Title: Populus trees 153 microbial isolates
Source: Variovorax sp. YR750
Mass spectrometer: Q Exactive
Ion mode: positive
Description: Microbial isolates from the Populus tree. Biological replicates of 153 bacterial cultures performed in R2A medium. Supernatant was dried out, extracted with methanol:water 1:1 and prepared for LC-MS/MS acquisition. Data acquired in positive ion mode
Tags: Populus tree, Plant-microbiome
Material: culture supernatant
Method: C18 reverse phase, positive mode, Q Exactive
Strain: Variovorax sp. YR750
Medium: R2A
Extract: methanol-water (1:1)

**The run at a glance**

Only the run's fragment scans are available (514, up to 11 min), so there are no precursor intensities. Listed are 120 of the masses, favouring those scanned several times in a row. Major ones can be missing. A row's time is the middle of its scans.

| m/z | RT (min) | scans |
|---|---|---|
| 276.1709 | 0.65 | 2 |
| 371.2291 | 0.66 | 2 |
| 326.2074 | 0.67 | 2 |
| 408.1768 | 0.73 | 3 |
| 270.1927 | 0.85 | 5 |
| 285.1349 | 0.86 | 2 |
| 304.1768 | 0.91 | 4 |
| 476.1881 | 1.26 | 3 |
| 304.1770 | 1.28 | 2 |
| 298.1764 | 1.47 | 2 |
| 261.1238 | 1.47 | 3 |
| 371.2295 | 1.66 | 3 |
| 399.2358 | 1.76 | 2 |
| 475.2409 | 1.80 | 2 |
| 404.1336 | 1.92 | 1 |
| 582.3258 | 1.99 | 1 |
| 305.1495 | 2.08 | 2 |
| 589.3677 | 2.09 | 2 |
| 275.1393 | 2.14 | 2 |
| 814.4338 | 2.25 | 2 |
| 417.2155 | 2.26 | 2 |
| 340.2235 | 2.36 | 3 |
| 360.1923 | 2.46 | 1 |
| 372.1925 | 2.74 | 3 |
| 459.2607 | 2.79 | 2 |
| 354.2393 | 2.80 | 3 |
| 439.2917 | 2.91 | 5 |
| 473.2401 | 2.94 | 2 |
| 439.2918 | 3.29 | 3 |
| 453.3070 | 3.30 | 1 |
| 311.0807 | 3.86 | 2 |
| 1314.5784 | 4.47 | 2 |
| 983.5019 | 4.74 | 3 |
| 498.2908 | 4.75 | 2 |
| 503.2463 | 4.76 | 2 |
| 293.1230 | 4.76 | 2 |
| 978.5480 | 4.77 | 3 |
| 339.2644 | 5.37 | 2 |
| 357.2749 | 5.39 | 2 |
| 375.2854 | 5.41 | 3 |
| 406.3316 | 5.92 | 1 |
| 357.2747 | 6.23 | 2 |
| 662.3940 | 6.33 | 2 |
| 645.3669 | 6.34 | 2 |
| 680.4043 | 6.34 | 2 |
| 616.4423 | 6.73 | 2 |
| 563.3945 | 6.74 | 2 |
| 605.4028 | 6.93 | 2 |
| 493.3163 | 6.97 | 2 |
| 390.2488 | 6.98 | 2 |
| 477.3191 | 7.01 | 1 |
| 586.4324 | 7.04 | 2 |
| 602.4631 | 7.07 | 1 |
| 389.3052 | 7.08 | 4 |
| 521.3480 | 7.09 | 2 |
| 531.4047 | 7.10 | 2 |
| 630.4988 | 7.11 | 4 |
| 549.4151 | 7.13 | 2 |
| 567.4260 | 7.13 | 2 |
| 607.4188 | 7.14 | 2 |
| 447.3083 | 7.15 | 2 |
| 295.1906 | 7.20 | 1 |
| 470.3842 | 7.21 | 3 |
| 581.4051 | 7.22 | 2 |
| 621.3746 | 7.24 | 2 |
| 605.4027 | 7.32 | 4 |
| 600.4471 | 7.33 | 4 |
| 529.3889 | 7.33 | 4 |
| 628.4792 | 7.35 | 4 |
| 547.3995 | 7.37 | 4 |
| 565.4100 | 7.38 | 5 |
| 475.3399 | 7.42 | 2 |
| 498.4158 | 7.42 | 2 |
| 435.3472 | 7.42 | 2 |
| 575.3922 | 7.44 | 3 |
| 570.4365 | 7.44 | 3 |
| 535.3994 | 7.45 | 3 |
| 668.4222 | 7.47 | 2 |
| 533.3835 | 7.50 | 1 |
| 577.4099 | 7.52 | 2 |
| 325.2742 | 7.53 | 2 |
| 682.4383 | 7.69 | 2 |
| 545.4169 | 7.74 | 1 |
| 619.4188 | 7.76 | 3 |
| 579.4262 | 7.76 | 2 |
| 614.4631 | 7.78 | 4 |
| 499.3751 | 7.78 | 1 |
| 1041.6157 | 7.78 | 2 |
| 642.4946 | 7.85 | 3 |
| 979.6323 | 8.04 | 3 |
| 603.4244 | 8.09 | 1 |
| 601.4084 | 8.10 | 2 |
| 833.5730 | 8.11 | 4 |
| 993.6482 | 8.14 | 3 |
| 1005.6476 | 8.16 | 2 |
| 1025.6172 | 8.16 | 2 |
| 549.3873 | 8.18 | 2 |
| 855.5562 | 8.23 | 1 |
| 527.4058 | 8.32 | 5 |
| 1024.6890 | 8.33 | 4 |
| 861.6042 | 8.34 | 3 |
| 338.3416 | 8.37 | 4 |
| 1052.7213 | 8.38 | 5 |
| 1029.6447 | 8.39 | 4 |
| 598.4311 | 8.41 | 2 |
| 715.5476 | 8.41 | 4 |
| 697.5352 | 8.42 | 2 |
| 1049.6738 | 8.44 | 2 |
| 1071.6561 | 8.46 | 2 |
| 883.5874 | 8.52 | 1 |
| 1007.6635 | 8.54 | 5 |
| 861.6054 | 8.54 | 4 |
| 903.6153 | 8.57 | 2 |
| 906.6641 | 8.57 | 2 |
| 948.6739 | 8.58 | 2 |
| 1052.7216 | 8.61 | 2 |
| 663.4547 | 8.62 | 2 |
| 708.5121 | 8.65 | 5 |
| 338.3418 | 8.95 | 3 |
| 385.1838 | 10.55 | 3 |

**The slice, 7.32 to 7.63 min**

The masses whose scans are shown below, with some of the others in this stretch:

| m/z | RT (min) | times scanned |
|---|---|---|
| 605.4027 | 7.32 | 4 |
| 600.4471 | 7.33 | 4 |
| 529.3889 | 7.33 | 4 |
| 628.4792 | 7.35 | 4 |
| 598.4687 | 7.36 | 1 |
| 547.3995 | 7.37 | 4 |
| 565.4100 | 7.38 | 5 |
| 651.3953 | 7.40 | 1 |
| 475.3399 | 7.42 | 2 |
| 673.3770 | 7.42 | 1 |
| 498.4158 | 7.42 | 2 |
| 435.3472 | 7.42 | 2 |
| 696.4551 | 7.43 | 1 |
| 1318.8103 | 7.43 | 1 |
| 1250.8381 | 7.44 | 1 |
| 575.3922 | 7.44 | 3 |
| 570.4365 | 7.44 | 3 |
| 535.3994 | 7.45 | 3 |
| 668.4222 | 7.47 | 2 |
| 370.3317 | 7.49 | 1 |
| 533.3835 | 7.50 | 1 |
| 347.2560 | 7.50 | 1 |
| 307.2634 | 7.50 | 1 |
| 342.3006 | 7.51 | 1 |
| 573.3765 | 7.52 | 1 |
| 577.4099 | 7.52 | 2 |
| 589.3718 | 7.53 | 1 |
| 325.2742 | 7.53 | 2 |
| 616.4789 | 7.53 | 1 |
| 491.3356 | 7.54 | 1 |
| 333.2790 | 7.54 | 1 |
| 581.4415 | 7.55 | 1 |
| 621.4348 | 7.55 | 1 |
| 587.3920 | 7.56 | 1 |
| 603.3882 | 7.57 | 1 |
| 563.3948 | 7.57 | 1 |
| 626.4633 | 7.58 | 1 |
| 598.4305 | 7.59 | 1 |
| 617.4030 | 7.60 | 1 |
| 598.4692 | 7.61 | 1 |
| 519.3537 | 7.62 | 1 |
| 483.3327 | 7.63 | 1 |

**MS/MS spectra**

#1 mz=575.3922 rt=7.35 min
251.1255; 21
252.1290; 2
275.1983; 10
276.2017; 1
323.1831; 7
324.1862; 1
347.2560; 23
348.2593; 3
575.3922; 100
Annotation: Ion C32H56NaO7+, likely [M+Na]+ of C32H56O7; structure open. Another ion of the same compound would help confirm this. Confidence 0.85.
Peaks:
- 251.1255 = C12H20NaO4+
- 275.1983 = C16H28NaO2+
- 323.1831 = C16H28NaO5+
- 347.2560 = C20H36NaO3+
- 575.3922 = C32H56NaO7+ (precursor)

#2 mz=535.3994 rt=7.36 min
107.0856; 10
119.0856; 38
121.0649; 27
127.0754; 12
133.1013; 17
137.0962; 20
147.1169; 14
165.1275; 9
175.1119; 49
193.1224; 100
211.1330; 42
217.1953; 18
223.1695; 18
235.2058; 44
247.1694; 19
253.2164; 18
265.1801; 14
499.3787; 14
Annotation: Ion C32H55O6+, likely [M+H]+ of C32H54O6; structure open. Confidence 0.70.
Peaks:
- 107.0856 = C8H11+
- 119.0856 = C9H11+
- 121.0649 = C8H9O+
- 127.0754 = C7H11O2+
- 133.1013 = C10H13+
- 137.0962 = C9H13O+
- 147.1169 = C11H15+
- 165.1275 = C11H17O+
- 175.1119 = C12H15O+
- 193.1224 = C12H17O2+
- 211.1330 = C12H19O3+
- 217.1953 = C16H25+
- 223.1695 = C14H23O2+
- 235.2058 = C16H27O+
- 247.1694 = C16H23O2+
- 253.2164 = C16H29O2+
- 265.1801 = C16H25O3+
- 499.3787 = C32H51O4+

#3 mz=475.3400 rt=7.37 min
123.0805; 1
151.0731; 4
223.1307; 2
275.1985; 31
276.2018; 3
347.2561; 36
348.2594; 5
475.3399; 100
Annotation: Ion C27H48NaO5+, likely [M+Na]+ of C27H48O5; structure open. Another ion of the same compound would help confirm this. Confidence 0.88.
Peaks:
- 151.0731 = C7H12NaO2+
- 223.1307 = C11H20NaO3+
- 275.1985 = C16H28NaO2+
- 347.2561 = C20H36NaO3+
- 475.3399 = C27H48NaO5+ (precursor)

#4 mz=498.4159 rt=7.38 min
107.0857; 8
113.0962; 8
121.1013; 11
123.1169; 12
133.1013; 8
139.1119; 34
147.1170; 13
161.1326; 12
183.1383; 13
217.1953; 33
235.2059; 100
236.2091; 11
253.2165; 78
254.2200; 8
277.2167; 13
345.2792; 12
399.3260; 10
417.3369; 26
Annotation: Ion C29H56NO5+, likely [M+NH4]+ of C29H52O5; structure open. Confidence 0.82.
Peaks:
- 107.0857 = C8H11+
- 113.0962 = C7H13O+
- 121.1013 = C9H13+
- 123.1169 = C9H15+
- 133.1013 = C10H13+
- 139.1119 = C9H15O+
- 147.1170 = C11H15+
- 161.1326 = C12H17+
- 183.1383 = C11H19O2+
- 217.1953 = C16H25+
- 235.2059 = C16H27O+
- 253.2165 = C16H29O2+
- 399.3260 = C27H43O2+
- 417.3369 = C27H45O3+

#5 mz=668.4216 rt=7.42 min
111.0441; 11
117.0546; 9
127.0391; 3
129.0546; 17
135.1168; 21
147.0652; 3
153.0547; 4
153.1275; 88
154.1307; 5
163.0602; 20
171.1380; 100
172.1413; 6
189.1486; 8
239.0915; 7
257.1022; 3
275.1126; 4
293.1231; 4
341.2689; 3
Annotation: Tentatively Rha-Rha-C10-C10, CCCCCCCC(CC(=O)O)OC(=O)CC(CCCCCCC)OC1OC(C)C(O)C(O)C1OC1OC(C)C(O)C(O)C1O or a related isomer (C32H58O13, [M+NH4]+). Confidence 0.52.
Possible structures for C32H58O13 [M+NH4]+ (probability):
- Rha-Rha-C10-C10, CCCCCCCC(CC(=O)O)OC(=O)CC(CCCCCCC)OC1OC(C)C(O)C(O)C1OC1OC(C)C(O)C(O)C1O, p=35%
- CCCCCCCC(CC(=O)O)OC(=O)CC(CCCCCCC)OC1OC(C)C(O)C(OC2OC(C)C(O)C(O)C2O)C1O, p=9%
- not listed, p=56%
Peaks:
- 111.0441 = C6H7O2+
- 117.0546 = C5H9O3+
- 129.0546 = C6H9O3+
- 135.1168 = C10H15+
- 153.0547 = C8H9O3+
- 153.1275 = C10H17O+
- 163.0602 = C6H11O5+
- 171.1380 = C10H19O2+
- 189.1486 = C10H21O3+
- 239.0915 = C12H15O5+
- 275.1126 = C12H19O7+

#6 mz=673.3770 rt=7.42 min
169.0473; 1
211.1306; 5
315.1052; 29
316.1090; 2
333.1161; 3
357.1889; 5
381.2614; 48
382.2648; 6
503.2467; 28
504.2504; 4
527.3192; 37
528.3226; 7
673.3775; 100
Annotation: Appears at about the same time as scan 5, and together they fit one molecule, C32H58O13, as [M+NH4]+ there and [M+Na]+ here. Tentatively Rha-Rha-C10-C10, CCCCCCCC(CC(=O)O)OC(=O)CC(CCCCCCC)OC1OC(C)C(O)C(O)C1OC1OC(C)C(O)C(O)C1O or a related isomer (C32H58O13, [M+Na]+). Confidence 0.67.
Peaks:
- 211.1306 = C10H20NaO3+
- 315.1052 = C12H20NaO8+
- 333.1161 = C12H22NaO9+
- 357.1889 = C16H30NaO7+
- 381.2614 = C20H38NaO5+
- 503.2467 = C22H40NaO11+
- 527.3192 = C26H48NaO9+
- 673.3775 = C32H58NaO13+ (precursor)

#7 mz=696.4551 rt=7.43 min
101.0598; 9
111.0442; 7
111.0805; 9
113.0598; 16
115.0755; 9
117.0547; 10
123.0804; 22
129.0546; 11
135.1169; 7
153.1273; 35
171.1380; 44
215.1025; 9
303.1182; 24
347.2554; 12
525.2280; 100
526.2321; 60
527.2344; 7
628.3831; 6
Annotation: The ion is C34H66NO13+.

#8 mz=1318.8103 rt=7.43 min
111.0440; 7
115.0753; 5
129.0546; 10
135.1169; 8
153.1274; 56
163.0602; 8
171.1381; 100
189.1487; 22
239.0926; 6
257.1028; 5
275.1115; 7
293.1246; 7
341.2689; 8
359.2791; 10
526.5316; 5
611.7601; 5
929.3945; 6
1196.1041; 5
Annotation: Comes out with scan 5, and together they fit one molecule, C32H58O13, as [M+NH4]+ there and [2M+NH4]+ here. That would make the ion C64H120NO26+.
Peaks:
- 111.0440 = C6H7O2+
- 115.0753 = C6H11O2+
- 129.0546 = C6H9O3+
- 135.1169 = C10H15+
- 153.1274 = C10H17O+
- 163.0602 = C6H11O5+
- 171.1381 = C10H19O2+
- 189.1487 = C10H21O3+
- 257.1028 = C12H17O6+
- 341.2689 = C20H37O4+
- 359.2791 = C20H39O5+

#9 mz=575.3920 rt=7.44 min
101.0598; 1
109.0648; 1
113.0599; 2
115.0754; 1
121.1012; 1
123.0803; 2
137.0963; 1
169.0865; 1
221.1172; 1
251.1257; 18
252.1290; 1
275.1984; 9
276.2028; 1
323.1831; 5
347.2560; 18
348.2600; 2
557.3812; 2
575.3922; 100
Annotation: Ion C32H56NaO7+, likely [M+Na]+ of C32H56O7; structure open. This scan alone may not settle the call. Confidence 0.89.
Peaks:
- 101.0598 = C5H9O2+
- 109.0648 = C7H9O+
- 113.0599 = C6H9O2+
- 115.0754 = C6H11O2+
- 121.1012 = C9H13+
- 123.0803 = C8H11O+
- 137.0963 = C9H13O+
- 169.0865 = C9H13O3+
- 221.1172 = C13H17O3+
- 251.1257 = C12H20NaO4+
- 275.1984 = C16H28NaO2+
- 323.1831 = C16H28NaO5+
- 347.2560 = C20H36NaO3+
- 557.3812 = C32H54NaO6+
- 575.3922 = C32H56NaO7+ (precursor)

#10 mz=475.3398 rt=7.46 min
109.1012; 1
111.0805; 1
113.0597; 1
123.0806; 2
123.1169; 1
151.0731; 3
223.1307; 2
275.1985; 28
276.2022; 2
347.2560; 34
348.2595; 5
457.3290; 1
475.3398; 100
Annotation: Ion C27H48NaO5+, likely [M+Na]+ of C27H48O5; structure open. Another ion of the same compound would help confirm this. Confidence 0.88.
Peaks:
- 123.0806 = C8H11O+
- 151.0731 = C7H12NaO2+
- 223.1307 = C11H20NaO3+
- 275.1985 = C16H28NaO2+
- 347.2560 = C20H36NaO3+
- 475.3398 = C27H48NaO5+ (precursor)

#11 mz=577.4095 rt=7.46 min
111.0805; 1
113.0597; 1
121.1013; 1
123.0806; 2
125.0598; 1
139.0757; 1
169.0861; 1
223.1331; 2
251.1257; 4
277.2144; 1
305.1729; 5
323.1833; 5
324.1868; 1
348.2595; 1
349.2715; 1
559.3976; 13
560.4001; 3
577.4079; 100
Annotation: Ion formula probably C34H57O7+. This scan alone may not settle the call. Confidence 0.88.
Peaks:
- 111.0805 = C7H11O+
- 113.0597 = C6H9O2+
- 121.1013 = C9H13+
- 123.0806 = C8H11O+
- 125.0598 = C7H9O2+
- 139.0757 = C8H11O2+
- 169.0861 = C9H13O3+
- 223.1331 = C13H19O3+
- 559.3976 = C34H55O6+
- 577.4079 = C34H57O7+ (precursor)

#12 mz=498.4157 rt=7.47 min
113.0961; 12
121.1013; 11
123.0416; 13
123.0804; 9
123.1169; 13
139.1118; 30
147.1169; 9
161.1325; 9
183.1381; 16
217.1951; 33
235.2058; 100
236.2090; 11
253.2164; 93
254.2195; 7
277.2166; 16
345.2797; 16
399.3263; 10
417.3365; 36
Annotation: Ion C29H56NO5+, likely [M+NH4]+ of C29H52O5; structure open. Confidence 0.82.
Peaks:
- 113.0961 = C7H13O+
- 121.1013 = C9H13+
- 123.0804 = C8H11O+
- 123.1169 = C9H15+
- 139.1118 = C9H15O+
- 147.1169 = C11H15+
- 161.1325 = C12H17+
- 183.1381 = C11H19O2+
- 217.1951 = C16H25+
- 235.2058 = C16H27O+
- 253.2164 = C16H29O2+
- 399.3263 = C27H43O2+
- 417.3365 = C27H45O3+

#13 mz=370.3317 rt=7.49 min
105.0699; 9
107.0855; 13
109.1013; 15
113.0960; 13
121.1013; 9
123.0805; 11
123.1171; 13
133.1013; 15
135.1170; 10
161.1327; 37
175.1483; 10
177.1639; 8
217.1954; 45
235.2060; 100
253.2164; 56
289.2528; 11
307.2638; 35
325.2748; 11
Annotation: Mass differences fit C2H7N to 325.2748. Fragments with one fitting formula: 161.1327 C12H17+, 135.1170 C10H15+, 133.1013 C10H13+, 123.1171 C9H15+, 123.0805 C8H11O+, 121.1013 C9H13+, 113.0960 C7H13O+, 109.1013 C8H13+, 107.0855 C8H11+, 105.0699 C8H9+. Candidate ion formulas, none certain: C22H44NO3+ 0.50. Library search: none.

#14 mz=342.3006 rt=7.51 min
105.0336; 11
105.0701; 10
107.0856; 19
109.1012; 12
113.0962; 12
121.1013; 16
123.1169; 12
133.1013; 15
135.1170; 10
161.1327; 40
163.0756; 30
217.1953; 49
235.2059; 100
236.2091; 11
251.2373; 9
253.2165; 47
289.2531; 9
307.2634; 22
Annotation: Ion C20H40NO3+, likely [M+NH4]+ of C20H36O3; structure open. Confidence 0.84.
Peaks:
- 105.0336 = C7H5O+
- 105.0701 = C8H9+
- 107.0856 = C8H11+
- 109.1012 = C8H13+
- 113.0962 = C7H13O+
- 121.1013 = C9H13+
- 123.1169 = C9H15+
- 133.1013 = C10H13+
- 135.1170 = C10H15+
- 161.1327 = C12H17+
- 251.2373 = C17H31O+
- 253.2165 = C16H29O2+
- 289.2531 = C20H33O+
- 307.2634 = C20H35O2+

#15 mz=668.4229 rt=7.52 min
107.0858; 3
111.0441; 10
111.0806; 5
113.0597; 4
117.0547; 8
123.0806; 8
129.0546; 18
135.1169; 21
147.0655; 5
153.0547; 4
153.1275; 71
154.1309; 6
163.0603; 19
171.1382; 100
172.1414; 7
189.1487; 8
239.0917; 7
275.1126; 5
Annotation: Tentatively Rha-Rha-C10-C10, CCCCCCCC(CC(=O)O)OC(=O)CC(CCCCCCC)OC1OC(C)C(O)C(O)C1OC1OC(C)C(O)C(O)C1O or a related isomer (C32H58O13, [M+NH4]+). Confidence 0.52.
Possible structures for C32H58O13 [M+NH4]+ (probability):
- Rha-Rha-C10-C10, CCCCCCCC(CC(=O)O)OC(=O)CC(CCCCCCC)OC1OC(C)C(O)C(O)C1OC1OC(C)C(O)C(O)C1O, p=35%
- CCCCCCCC(CC(=O)O)OC(=O)CC(CCCCCCC)OC1OC(C)C(O)C(OC2OC(C)C(O)C(O)C2O)C1O, p=9%
- not listed, p=56%
Peaks:
- 111.0441 = C6H7O2+
- 111.0806 = C7H11O+
- 113.0597 = C6H9O2+
- 117.0547 = C5H9O3+
- 123.0806 = C8H11O+
- 129.0546 = C6H9O3+
- 135.1169 = C10H15+
- 147.0655 = C6H11O4+
- 153.0547 = C8H9O3+
- 153.1275 = C10H17O+
- 163.0603 = C6H11O5+
- 171.1382 = C10H19O2+
- 189.1487 = C10H21O3+
- 239.0917 = C12H15O5+
- 275.1126 = C12H19O7+

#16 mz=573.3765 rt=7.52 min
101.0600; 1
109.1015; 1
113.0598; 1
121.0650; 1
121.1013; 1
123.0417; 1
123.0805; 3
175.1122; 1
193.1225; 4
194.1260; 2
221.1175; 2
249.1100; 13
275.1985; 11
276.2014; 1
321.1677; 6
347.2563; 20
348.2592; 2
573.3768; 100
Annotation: Ion C32H54NaO7+, likely [M+Na]+ of C32H54O7; structure open. Confidence 0.87.
Peaks:
- 109.1015 = C8H13+
- 113.0598 = C6H9O2+
- 121.0650 = C8H9O+
- 121.1013 = C9H13+
- 123.0417 = C5H8NaO2+
- 123.0805 = C8H11O+
- 175.1122 = C12H15O+
- 193.1225 = C12H17O2+
- 221.1175 = C13H17O3+
- 249.1100 = C12H18NaO4+
- 275.1985 = C16H28NaO2+
- 321.1677 = C16H26NaO5+
- 347.2563 = C20H36NaO3+
- 573.3768 = C32H54NaO7+ (precursor)

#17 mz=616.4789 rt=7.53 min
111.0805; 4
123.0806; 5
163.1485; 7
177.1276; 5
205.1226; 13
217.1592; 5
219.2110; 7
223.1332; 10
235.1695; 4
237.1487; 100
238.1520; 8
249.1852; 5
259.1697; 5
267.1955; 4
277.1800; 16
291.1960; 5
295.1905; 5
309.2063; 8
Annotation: Candidate ion formulas, none certain: C34H66NO8+ 0.78. Under C34H66NO8+: fragment formulas: 309.2063 C18H29O4+, 295.1905 C17H27O4+, 291.1960 C18H27O3+, 277.1800 C17H25O3+, 267.1955 C16H27O3+, 259.1697 C17H23O2+, 249.1852 C16H25O2+, 237.1487 C14H21O3+, 235.1695 C15H23O2+, 223.1332 C13H19O3+, 219.2110 C16H27+, 217.1592 C15H21O+, 205.1226 C13H17O2+, 177.1276 C12H17O+, 163.1485 C12H19+, 123.0806 C8H11O+. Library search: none.

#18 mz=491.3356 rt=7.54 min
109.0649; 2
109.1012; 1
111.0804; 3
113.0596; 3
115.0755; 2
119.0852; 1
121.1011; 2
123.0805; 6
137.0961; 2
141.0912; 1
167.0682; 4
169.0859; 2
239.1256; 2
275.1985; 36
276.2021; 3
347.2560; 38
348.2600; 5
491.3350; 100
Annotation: Fragments with one fitting formula: 123.0805 C8H11O+, 115.0755 C6H11O2+, 113.0596 C6H9O2+, 111.0804 C7H11O+. Formula: undetermined. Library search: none.

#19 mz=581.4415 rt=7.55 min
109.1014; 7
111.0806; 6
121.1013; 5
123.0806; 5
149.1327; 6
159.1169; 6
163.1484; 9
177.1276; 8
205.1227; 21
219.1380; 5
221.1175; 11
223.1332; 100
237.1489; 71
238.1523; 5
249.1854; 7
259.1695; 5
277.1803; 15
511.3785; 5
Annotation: Formula only (level 4): C34H60O7, [M+H]+.
Peaks:
- 109.1014 = C8H13+
- 111.0806 = C7H11O+
- 121.1013 = C9H13+
- 123.0806 = C8H11O+
- 149.1327 = C11H17+
- 159.1169 = C12H15+
- 163.1484 = C12H19+
- 177.1276 = C12H17O+
- 205.1227 = C13H17O2+
- 219.1380 = C14H19O2+
- 221.1175 = C13H17O3+
- 223.1332 = C13H19O3+
- 237.1489 = C14H21O3+
- 249.1854 = C16H25O2+
- 259.1695 = C17H23O2+
- 277.1803 = C17H25O3+
- 511.3785 = C33H51O4+

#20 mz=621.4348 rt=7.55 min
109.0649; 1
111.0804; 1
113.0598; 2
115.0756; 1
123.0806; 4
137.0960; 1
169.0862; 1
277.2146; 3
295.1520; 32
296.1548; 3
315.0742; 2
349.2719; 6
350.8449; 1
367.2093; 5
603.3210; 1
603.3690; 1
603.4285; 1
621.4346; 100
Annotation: Fragments with one fitting formula: 123.0806 C8H11O+, 113.0598 C6H9O2+. Formula: undetermined. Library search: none.

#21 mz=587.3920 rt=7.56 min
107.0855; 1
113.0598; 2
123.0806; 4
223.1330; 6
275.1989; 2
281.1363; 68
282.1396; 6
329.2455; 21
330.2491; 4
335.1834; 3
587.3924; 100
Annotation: The ion is C33H56NaO7+. Another ion of the same compound would help confirm this. Confidence 0.92.
Peaks:
- 123.0806 = C8H11O+
- 223.1330 = C13H19O3+
- 281.1363 = C13H22NaO5+
- 329.2455 = C20H34NaO2+
- 587.3924 = C33H56NaO7+ (precursor)

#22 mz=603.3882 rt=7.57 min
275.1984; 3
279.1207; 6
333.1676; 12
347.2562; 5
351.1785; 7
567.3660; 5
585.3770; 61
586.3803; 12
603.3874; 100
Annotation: Ion C33H56NaO8+, likely [M+Na]+ of C33H56O8; structure open. Confidence 0.97.
Peaks:
- 275.1984 = C16H28NaO2+
- 279.1207 = C13H20NaO5+
- 333.1676 = C17H26NaO5+
- 347.2562 = C20H36NaO3+
- 351.1785 = C17H28NaO6+
- 585.3770 = C33H54NaO7+
- 603.3874 = C33H56NaO8+ (precursor)

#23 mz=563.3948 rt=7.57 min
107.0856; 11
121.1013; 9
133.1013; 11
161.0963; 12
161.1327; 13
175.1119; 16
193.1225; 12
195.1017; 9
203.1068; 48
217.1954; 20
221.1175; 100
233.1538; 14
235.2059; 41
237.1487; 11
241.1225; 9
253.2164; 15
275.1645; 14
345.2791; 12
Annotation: The ion is C33H55O7+. Confidence 0.97.
Peaks:
- 107.0856 = C8H11+
- 121.1013 = C9H13+
- 133.1013 = C10H13+
- 161.0963 = C11H13O+
- 161.1327 = C12H17+
- 175.1119 = C12H15O+
- 193.1225 = C12H17O2+
- 195.1017 = C11H15O3+
- 203.1068 = C13H15O2+
- 217.1954 = C16H25+
- 221.1175 = C13H17O3+
- 233.1538 = C15H21O2+
- 235.2059 = C16H27O+
- 237.1487 = C14H21O3+
- 241.1225 = C16H17O2+
- 253.2164 = C16H29O2+
- 275.1645 = C17H23O3+
- 345.2791 = C23H37O2+

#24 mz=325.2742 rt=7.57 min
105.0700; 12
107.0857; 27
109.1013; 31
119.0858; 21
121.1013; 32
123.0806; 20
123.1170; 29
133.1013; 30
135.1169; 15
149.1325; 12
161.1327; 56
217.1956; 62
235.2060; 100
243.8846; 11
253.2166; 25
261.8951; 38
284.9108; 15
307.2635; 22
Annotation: Comes out with scan 14, and the two masses fit one molecule, C20H36O3, as [M+NH4]+ there and [M+H]+ here. That would make the ion C20H37O3+.
Peaks:
- 105.0700 = C8H9+
- 107.0857 = C8H11+
- 109.1013 = C8H13+
- 119.0858 = C9H11+
- 121.1013 = C9H13+
- 123.0806 = C8H11O+
- 123.1170 = C9H15+
- 133.1013 = C10H13+
- 135.1169 = C10H15+
- 149.1325 = C11H17+
- 161.1327 = C12H17+
- 235.2060 = C16H27O+
- 253.2166 = C16H29O2+
- 307.2635 = C20H35O2+

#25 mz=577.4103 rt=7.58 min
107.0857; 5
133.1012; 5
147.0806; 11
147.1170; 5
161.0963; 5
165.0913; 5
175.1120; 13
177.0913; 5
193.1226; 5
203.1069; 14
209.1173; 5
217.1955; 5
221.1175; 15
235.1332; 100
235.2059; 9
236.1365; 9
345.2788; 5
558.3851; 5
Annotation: The ion is C34H57O7+. Confidence 0.90.
Peaks:
- 107.0857 = C8H11+
- 133.1012 = C10H13+
- 147.0806 = C10H11O+
- 147.1170 = C11H15+
- 161.0963 = C11H13O+
- 165.0913 = C10H13O2+
- 175.1120 = C12H15O+
- 177.0913 = C11H13O2+
- 193.1226 = C12H17O2+
- 203.1069 = C13H15O2+
- 209.1173 = C12H17O3+
- 217.1955 = C16H25+
- 221.1175 = C13H17O3+
- 235.1332 = C14H19O3+
- 235.2059 = C16H27O+
- 345.2788 = C23H37O2+

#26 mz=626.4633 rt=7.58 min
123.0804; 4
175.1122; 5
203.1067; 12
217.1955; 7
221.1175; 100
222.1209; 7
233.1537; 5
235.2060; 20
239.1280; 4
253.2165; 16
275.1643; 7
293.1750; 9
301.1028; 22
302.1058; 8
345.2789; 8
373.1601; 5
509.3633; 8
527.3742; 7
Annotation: Ion formula probably C35H64NO8+. Confidence 0.53.
Peaks:
- 123.0804 = C8H11O+
- 175.1122 = C12H15O+
- 203.1067 = C13H15O2+
- 217.1955 = C16H25+
- 221.1175 = C13H17O3+
- 233.1537 = C15H21O2+
- 235.2060 = C16H27O+
- 239.1280 = C13H19O4+
- 253.2165 = C16H29O2+
- 275.1643 = C17H23O3+
- 293.1750 = C17H25O4+
- 345.2789 = C23H37O2+
- 509.3633 = C33H49O4+
- 527.3742 = C33H51O5+

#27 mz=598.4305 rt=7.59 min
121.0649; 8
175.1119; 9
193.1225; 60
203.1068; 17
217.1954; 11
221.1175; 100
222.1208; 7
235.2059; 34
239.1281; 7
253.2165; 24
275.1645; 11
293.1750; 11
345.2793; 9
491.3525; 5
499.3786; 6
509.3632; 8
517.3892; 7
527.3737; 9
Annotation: Comes out with scan 22, and together they fit one molecule, C33H56O8, as [M+Na]+ there and [M+NH4]+ here. The ion is then C33H60NO8+.
Peaks:
- 121.0649 = C8H9O+
- 175.1119 = C12H15O+
- 193.1225 = C12H17O2+
- 203.1068 = C13H15O2+
- 217.1954 = C16H25+
- 221.1175 = C13H17O3+
- 235.2059 = C16H27O+
- 239.1281 = C13H19O4+
- 253.2165 = C16H29O2+
- 275.1645 = C17H23O3+
- 293.1750 = C17H25O4+
- 345.2793 = C23H37O2+
- 499.3786 = C32H51O4+
- 509.3632 = C33H49O4+
- 517.3892 = C32H53O5+
- 527.3737 = C33H51O5+

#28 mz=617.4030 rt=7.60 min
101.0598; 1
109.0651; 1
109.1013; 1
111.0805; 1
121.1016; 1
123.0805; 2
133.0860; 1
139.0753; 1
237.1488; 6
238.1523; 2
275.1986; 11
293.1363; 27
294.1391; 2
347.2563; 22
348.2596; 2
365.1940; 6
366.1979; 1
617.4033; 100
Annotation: Fragments with one fitting formula: 123.0805 C8H11O+. Formula: undetermined. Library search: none.

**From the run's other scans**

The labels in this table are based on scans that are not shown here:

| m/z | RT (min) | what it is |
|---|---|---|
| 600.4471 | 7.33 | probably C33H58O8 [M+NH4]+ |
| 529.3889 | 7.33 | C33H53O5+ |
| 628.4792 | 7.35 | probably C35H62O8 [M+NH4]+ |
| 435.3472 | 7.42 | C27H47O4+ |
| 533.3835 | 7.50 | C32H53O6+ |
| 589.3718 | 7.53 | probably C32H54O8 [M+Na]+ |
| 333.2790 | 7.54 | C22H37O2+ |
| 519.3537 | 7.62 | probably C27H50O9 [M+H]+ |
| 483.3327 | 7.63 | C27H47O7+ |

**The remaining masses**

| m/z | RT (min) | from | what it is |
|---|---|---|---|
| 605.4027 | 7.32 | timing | probably [M+Na]+ of the molecule that gives 600.4471 (C33H58O8) |
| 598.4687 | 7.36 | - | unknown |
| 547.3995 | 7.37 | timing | probably [M+H-2H2O]+ of the molecule that gives 600.4471 (C33H58O8) |
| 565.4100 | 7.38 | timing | probably [M+H-H2O]+ of the molecule that gives 600.4471 (C33H58O8) |
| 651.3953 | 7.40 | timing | probably [M+H]+ of the molecule that gives 668.4222 (tentatively Rha-Rha-C10-C10 or an isomer) |
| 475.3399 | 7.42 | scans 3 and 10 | probably C27H48O5 [M+Na]+ |
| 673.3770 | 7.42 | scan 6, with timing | probably [M+Na]+ of the molecule that gives 668.4222 (tentatively Rha-Rha-C10-C10 or an isomer) |
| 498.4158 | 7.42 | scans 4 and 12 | probably C29H52O5 [M+NH4]+ |
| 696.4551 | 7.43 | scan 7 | probably C34H66NO13+ |
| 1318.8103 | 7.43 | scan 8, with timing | probably [2M+NH4]+ of the molecule that gives 668.4222 (tentatively Rha-Rha-C10-C10 or an isomer) |
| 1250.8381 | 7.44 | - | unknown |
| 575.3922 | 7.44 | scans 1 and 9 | probably C32H56O7 [M+Na]+ |
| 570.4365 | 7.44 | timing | probably [M+NH4]+ of the molecule that gives 575.3922 (C32H56O7) |
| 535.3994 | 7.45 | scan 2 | probably C32H54O6 [M+H]+ |
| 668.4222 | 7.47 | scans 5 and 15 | tentatively Rha-Rha-C10-C10 or an isomer, C32H58O13 [M+NH4]+ |
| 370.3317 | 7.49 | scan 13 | unknown |
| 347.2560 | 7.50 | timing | probably [M+Na]+ of the molecule that gives 325.2742 (C20H36O3) |
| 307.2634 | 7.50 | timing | probably [M+H-H2O]+ of the molecule that gives 325.2742 (C20H36O3) |
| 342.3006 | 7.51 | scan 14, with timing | probably [M+NH4]+ of the molecule that gives 325.2742 (C20H36O3) |
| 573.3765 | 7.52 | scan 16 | probably C32H54O7 [M+Na]+ |
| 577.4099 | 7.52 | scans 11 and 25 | tentatively C34H57O7+ |
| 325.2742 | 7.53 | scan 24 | probably C20H36O3 [M+H]+ |
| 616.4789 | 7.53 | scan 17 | unknown |
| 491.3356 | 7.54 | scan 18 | unknown |
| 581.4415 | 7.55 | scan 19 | probably C34H60O7 [M+H]+ |
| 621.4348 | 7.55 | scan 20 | unknown |
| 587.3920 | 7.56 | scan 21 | probably C33H56NaO7+ |
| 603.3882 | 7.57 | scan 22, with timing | probably [M+Na]+ of the molecule that gives 598.4305 (C33H56O8) |
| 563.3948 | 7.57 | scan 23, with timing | probably [M+H-H2O]+ of the molecule that gives 598.4305 (C33H56O8) |
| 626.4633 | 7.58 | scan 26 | tentatively C35H64NO8+ |
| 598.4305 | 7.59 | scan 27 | probably C33H56O8 [M+NH4]+ |
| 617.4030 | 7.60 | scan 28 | unknown |
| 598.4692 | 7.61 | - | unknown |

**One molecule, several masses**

- At 7.33 min, 4 masses probably come from one molecule, C33H58O8: 600.4471 [M+NH4]+, 605.4027 [M+Na]+, 565.4100 [M+H-H2O]+ and 547.3995 [M+H-2H2O]+.
- At 7.44 min, 2 masses probably come from one molecule, C32H56O7: 575.3922 [M+Na]+ and 570.4365 [M+NH4]+.
- At 7.47 min, 4 masses probably come from one molecule, tentatively Rha-Rha-C10-C10 or an isomer (C32H58O13): 668.4222 [M+NH4]+, 651.3953 [M+H]+, 673.3770 [M+Na]+ and 1318.8103 [2M+NH4]+.
- At 7.53 min, 4 masses probably come from one molecule, C20H36O3: 325.2742 [M+H]+, 347.2560 [M+Na]+, 342.3006 [M+NH4]+ and 307.2634 [M+H-H2O]+.
- At 7.59 min, 3 masses probably come from one molecule, C33H56O8: 598.4305 [M+NH4]+, 603.3882 [M+Na]+ and 563.3948 [M+H-H2O]+.